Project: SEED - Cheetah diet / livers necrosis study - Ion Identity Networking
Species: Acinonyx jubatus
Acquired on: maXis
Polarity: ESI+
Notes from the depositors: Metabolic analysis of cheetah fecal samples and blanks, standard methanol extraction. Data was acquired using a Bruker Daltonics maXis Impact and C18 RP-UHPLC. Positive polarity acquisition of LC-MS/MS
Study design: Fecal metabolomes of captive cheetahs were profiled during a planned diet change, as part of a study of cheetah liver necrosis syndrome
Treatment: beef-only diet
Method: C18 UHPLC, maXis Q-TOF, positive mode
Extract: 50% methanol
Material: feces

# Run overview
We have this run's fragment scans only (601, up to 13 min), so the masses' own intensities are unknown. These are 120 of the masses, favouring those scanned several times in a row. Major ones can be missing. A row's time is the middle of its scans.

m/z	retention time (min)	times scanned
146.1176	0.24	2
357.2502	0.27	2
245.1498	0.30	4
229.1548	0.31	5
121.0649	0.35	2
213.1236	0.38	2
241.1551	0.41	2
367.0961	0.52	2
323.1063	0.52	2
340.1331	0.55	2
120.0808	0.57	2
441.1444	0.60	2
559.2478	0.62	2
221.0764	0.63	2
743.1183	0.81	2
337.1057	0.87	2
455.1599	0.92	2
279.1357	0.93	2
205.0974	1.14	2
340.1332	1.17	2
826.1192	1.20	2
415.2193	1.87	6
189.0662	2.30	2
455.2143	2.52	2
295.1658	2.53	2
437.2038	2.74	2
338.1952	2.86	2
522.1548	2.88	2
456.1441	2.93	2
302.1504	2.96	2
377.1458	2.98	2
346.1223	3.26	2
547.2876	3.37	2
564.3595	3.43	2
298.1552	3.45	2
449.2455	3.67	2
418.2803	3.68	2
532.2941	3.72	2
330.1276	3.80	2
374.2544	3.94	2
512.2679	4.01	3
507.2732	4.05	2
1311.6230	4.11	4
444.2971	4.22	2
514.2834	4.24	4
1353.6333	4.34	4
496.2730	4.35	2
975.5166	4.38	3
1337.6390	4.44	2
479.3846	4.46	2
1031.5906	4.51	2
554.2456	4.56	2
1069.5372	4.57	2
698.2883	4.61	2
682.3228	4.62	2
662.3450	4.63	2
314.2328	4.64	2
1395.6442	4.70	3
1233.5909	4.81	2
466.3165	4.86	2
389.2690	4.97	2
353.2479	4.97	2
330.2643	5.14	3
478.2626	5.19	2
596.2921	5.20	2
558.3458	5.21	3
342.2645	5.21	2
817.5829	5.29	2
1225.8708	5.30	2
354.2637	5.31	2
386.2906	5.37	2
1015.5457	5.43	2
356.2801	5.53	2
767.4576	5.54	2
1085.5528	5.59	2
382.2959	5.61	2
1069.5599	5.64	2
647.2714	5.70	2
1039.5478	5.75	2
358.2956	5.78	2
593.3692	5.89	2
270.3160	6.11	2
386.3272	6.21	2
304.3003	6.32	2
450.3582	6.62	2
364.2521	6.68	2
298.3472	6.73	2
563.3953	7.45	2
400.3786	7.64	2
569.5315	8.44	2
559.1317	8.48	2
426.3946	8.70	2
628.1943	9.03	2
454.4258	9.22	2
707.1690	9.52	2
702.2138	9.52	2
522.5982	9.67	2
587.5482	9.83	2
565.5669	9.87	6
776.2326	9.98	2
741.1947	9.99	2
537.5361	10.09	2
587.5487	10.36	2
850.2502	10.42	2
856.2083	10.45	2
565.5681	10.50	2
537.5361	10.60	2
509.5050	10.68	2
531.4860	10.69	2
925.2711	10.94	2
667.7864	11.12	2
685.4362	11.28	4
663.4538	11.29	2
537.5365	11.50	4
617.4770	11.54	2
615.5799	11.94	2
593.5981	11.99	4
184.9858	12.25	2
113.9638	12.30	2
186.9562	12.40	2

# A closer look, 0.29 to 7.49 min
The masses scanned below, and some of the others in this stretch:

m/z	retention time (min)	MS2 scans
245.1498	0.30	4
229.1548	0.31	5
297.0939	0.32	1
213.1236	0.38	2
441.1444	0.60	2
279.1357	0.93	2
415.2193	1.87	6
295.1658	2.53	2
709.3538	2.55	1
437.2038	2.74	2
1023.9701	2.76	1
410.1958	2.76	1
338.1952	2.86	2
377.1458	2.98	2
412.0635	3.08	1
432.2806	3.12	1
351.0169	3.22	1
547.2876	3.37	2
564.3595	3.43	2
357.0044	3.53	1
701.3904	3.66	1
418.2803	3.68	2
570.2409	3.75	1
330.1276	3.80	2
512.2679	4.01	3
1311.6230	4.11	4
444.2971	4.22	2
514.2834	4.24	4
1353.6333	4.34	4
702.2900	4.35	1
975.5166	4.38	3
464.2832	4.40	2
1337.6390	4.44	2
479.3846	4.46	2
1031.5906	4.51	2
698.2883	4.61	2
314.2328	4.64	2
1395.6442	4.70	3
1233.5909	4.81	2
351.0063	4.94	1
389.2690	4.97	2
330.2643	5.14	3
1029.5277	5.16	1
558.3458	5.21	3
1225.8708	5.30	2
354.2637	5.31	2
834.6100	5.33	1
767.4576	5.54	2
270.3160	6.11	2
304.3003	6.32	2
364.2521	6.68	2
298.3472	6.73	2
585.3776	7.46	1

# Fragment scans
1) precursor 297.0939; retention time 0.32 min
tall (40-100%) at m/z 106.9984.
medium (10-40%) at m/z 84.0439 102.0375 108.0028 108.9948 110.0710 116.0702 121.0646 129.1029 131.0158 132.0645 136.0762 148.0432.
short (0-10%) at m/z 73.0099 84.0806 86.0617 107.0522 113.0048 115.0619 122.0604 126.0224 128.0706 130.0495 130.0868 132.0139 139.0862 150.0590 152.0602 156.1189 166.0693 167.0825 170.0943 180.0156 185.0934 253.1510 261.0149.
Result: [M+H]+ of C10H20N2O4S2, probably Penicillamine disulfide, CC(C)(SSC(C)(C)C(N)C(=O)O)C(N)C(=O)O. Likely class: Carboxylic acids and derivatives.
Possible structures for C10H20N2O4S2 [M+H]+ (probability): Penicillamine disulfide, CC(C)(SSC(C)(C)C(N)C(=O)O)C(N)C(=O)O (0.82) | something else (0.18)
Peak assignments: 73.0099: C3H5S+ | 84.0439: C4H6NO+ | 84.0806: C5H10N+ | 102.0375: C4H8NS+ | 106.9984: C3H7S2+ | 107.0522: C4H11OS+ | 108.9948: C2H5O3S+ | 113.0048: C5H5OS+ | 116.0702: C5H10NO2+ | 121.0646: C8H9O+ | 122.0604: C7H8NO+ | 126.0224: C2H8NO3S+ | 128.0706: C6H10NO2+ | 129.1029: C6H13N2O+ | 130.0495: C5H8NO3+ | 130.0868: C6H12NO2+ | 131.0158: C5H7O2S+ | 136.0762: C8H10NO+ | 139.0862: C7H11N2O+ | 148.0432: C5H10NO2S+ | 150.0590: C5H12NO2S+ | 166.0693: C9H12NS+ | 167.0825: C8H11N2O2+ | 180.0156: C5H10NO2S2+

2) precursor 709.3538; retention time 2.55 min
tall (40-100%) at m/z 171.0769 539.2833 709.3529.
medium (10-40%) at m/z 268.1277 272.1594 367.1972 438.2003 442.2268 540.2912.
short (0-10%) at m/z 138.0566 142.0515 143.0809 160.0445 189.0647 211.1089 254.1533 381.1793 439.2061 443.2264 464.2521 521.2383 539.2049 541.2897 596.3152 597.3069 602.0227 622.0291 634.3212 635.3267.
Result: Ion formula probably C31H49N8O11+.
Peak assignments: 143.0809: C6H11N2O2+ | 171.0769: C7H11N2O3+ | 211.1089: C10H15N2O3+ | 272.1594: C10H20N6O3+• | 381.1793: C18H21N8O2+ | 439.2061: C17H27N8O6+ | 442.2268: C14H32N7O9+ | 443.2264: C18H31N6O7+ | 539.2833: C24H39N6O8+ | 540.2912: C26H42N3O9+ | 634.3212: C29H44N7O9+ | 709.3529: C31H49N8O11+ (precursor)

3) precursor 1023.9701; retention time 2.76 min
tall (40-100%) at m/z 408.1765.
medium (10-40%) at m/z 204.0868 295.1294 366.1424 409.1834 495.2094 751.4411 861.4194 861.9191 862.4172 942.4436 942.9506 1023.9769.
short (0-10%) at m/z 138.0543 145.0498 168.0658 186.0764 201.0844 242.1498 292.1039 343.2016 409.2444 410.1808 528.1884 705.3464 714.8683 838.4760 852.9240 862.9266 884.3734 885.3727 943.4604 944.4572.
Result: Precursor loses C6H10O5 to 861.9191. By mass alone: 168.0658 C8H10NO3+, 145.0498 C6H9O4+.

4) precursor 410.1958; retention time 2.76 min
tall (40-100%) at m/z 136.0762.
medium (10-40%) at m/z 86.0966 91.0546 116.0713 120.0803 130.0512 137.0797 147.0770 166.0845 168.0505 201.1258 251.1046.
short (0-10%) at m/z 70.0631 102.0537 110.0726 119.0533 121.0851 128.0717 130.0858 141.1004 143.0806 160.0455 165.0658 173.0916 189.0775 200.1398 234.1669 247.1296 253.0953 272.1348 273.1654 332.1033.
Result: By mass alone: 147.0770 C5H11N2O3+, 136.0762 C8H10NO+, 116.0713 C5H10NO2+, 91.0546 C7H7+, 86.0966 C5H12N+.

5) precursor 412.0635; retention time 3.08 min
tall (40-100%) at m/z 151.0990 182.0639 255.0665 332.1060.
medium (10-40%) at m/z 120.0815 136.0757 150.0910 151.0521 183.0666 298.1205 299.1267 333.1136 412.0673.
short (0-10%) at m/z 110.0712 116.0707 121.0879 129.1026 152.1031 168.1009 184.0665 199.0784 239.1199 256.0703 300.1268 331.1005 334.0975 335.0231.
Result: Ion C16H18N3O6S2+, likely [M+H]+ of C16H17N3O6S2; structure open.
Peak assignments: 116.0707: C5H10NO2+ | 120.0815: C8H10N+ | 129.1026: C6H13N2O+ | 136.0757: C8H10NO+ | 150.0910: C9H12NO+ | 151.0990: C9H13NO+• | 182.0639: C9H12NOS+ | 255.0665: C15H11O4+ | 299.1267: C16H17N3O3+• | 332.1060: C16H18N3O3S+ | 412.0673: C16H18N3O6S2+ (precursor)

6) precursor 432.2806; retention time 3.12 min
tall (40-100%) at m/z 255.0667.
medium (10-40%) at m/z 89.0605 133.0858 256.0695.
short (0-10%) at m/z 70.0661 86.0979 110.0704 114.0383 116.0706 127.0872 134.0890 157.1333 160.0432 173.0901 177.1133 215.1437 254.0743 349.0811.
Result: Ion formula probably C18H42NO10+. The call may need more than this one scan. Much of the strong signal is not assigned to this ion.

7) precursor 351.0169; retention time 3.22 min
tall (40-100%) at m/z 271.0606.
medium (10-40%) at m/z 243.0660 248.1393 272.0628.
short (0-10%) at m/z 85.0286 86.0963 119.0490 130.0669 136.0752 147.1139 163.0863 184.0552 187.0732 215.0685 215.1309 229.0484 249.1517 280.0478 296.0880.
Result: Ion formula probably C15H11O8S+.
Possible structures for C15H10O8S [M+H]+ (probability): Genistein 7-sulfate, O=c1c(-c2ccc(O)cc2)coc2cc(OS(=O)(=O)O)cc(O)c12 (0.10) | O=c1cc(-c2ccc(O)c(OS(=O)(=O)O)c2)oc2cc(O)ccc12 (0.06) | something else (0.84)
Peak assignments: 85.0286: C4H5O2+ | 119.0490: C8H7O+ | 243.0660: C14H11O4+ | 271.0606: C15H11O5+

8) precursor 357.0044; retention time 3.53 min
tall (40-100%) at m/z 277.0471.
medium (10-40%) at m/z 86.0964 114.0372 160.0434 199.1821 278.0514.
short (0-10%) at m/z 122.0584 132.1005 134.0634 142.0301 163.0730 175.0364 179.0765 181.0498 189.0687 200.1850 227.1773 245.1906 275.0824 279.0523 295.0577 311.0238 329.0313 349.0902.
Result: Precursor loses SO3 to 277.0471. By mass alone: 86.0964 C5H12N+.

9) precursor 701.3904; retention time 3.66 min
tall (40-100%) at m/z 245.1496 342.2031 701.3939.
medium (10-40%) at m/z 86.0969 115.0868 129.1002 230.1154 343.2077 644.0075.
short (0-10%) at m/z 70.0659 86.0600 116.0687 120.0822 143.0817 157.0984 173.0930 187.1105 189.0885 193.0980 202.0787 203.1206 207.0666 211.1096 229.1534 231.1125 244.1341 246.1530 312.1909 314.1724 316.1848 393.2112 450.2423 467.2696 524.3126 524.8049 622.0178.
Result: By mass alone: 143.0817 C6H11N2O2+, 115.0868 C5H11N2O+, 86.0969 C5H12N+, 86.0600 C4H8NO+. Ranked ion formulas (unconfirmed): C38H52F3N4O5+, score 0.20.

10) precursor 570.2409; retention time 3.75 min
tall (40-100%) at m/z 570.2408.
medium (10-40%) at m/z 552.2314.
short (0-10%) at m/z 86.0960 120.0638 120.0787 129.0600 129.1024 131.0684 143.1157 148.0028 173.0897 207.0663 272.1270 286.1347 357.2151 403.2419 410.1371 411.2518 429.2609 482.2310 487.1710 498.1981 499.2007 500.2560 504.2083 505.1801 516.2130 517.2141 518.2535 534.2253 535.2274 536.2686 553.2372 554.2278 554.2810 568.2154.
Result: Precursor loses H2O to 552.2314. By mass alone: 129.1024 C6H13N2O+, 86.0960 C5H12N+.

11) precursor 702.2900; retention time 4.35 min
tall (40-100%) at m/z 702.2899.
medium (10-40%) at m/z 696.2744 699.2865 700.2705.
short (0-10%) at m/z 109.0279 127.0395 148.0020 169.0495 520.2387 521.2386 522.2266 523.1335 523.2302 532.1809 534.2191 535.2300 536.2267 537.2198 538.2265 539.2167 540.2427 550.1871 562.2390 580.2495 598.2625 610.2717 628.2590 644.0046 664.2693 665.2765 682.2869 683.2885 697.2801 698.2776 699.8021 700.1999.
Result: Precursor loses C6H12O6 to 522.2266. By mass alone: 127.0395 C6H7O3+.

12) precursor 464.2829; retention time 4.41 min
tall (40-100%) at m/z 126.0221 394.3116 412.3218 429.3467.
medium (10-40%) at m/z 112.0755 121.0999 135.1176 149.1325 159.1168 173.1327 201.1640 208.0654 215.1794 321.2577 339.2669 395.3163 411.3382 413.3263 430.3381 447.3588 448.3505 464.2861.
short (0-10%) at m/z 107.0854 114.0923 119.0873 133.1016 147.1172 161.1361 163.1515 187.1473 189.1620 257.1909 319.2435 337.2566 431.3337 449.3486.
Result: Ion formula probably C26H42NO4S+.

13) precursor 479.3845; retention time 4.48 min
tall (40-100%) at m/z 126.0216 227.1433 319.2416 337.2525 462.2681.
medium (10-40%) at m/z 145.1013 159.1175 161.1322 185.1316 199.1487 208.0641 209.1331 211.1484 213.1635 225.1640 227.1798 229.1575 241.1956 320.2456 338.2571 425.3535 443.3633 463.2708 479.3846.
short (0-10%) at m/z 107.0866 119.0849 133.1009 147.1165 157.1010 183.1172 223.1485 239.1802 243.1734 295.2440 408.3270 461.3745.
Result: Ion formula probably C28H51N2O4+.

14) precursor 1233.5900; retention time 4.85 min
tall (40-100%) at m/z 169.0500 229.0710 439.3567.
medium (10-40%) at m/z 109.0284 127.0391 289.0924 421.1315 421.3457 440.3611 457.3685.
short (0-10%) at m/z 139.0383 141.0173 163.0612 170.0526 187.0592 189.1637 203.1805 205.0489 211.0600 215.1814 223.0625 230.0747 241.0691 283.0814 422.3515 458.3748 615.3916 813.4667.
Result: Ion C59H93O27+, likely [M+H]+ of C59H92O27; structure open. Likely class: Organooxygen compounds.
Possible structures for C59H92O27 [M+H]+ (probability): CC(=O)OCC1OC(OC2C(O)COC(OC3C(O)C(C)(C)CC4C5=CCC6C7(C)CCC(OC8OC(C(=O)O)C(O)C(O)C8OC8OC(CO)C(O)C(O)C8O)C(C)(CO)C7CCC6(C)C5(C)CCC43C)C2O)C(O)C(OC(C)=O)C1OC(C)=O (in silico) (0.12) | CC(=O)OCC1OC(OC2C(O)COC(OC3C(O)C(C)(C)CC4C5=CCC6C7(C)CCC(OC8OC(C(=O)O)C(O)C(O)C8OC8OC(CO)C(O)C(O)C8O)C(C)(CO)C7CCC6(C)C5(C)CCC43C)C2O)C(OC(C)=O)C(OC(C)=O)C1O (in silico) (0.05) | something else (0.83)
Peak assignments: 109.0284: C6H5O2+ | 127.0391: C6H7O3+ | 139.0383: C7H7O3+ | 163.0612: C6H11O5+ | 169.0500: C8H9O4+ | 189.1637: C14H21+ | 203.1805: C15H23+ | 229.0710: C10H13O6+ | 289.0924: C12H17O8+ | 421.3457: C30H45O+ | 439.3567: C30H47O2+ | 457.3685: C30H49O3+

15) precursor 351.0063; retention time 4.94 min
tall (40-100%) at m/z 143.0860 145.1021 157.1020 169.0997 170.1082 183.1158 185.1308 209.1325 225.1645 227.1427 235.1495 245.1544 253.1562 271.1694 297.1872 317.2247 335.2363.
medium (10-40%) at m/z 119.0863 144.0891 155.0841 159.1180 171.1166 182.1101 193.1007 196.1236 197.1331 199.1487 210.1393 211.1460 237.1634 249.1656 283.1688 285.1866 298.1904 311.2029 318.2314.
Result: By mass alone: 143.0860 C11H11+.

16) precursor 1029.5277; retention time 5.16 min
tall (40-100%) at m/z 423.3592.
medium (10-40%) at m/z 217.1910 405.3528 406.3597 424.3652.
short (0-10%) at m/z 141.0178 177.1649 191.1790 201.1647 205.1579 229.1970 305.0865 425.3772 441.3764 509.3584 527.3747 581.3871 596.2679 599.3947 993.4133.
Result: Ion formula probably C51H81O21+. The call may need more than this one scan.

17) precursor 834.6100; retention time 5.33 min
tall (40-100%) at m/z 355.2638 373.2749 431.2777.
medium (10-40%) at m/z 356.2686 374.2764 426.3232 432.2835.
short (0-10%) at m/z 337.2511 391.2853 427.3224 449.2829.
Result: The ion is C48H84NO10+. Likely class: Steroids and steroid derivatives.
Peak assignments: 355.2638: C24H35O2+ | 373.2749: C24H37O3+ | 391.2853: C24H39O4+ | 426.3232: C24H44NO5+ | 427.3224: C28H43O3+ | 449.2829: C33H37O+

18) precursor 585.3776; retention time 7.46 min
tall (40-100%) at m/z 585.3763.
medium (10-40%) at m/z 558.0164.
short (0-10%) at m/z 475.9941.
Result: The ion is C33H54NaO7+. This ion alone may not settle the call.

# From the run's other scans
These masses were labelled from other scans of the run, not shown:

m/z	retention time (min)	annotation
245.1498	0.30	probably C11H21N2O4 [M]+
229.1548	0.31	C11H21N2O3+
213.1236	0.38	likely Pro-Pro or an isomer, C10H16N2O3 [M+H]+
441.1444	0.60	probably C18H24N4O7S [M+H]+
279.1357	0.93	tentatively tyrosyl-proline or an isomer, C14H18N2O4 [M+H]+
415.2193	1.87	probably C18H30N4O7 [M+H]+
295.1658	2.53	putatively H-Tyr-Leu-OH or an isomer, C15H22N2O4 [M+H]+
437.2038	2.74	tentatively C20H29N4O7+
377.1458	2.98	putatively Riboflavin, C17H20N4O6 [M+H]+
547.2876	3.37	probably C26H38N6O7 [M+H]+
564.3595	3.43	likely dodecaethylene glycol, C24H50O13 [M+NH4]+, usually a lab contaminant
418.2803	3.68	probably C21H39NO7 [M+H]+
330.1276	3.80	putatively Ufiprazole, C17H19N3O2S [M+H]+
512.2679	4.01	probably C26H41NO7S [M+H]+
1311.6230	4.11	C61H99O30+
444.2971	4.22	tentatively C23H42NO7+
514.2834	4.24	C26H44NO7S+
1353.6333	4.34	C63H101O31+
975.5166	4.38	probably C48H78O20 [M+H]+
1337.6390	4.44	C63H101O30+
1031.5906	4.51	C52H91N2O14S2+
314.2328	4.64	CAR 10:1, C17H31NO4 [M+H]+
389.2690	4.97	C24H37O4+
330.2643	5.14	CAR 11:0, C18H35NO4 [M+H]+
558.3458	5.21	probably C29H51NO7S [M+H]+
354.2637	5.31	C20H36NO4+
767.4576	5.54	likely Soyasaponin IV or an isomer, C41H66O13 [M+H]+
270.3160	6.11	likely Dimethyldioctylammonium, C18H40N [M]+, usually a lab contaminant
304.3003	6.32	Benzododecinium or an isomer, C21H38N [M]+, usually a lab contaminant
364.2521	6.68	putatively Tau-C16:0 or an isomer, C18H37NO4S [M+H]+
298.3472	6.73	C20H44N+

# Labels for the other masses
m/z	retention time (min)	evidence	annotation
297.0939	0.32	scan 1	likely Penicillamine disulfide, C10H20N2O4S2 [M+H]+
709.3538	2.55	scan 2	tentatively C31H49N8O11+
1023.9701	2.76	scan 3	not assigned
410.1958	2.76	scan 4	not assigned
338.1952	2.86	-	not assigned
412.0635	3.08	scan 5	probably C16H17N3O6S2 [M+H]+
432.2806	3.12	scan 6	tentatively C18H42NO10+ (the spectrum may be mixed)
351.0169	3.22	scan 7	tentatively C15H11O8S+
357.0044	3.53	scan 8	not assigned
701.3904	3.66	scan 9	not assigned
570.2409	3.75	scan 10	not assigned
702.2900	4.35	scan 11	not assigned
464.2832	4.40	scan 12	tentatively C26H42NO4S+
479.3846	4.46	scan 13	tentatively C28H51N2O4+
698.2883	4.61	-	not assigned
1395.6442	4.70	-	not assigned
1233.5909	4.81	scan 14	probably C59H92O27 [M+H]+
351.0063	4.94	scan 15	not assigned
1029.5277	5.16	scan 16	tentatively C51H81O21+
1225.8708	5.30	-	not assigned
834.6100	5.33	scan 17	C48H84NO10+
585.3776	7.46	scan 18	probably C33H54NaO7+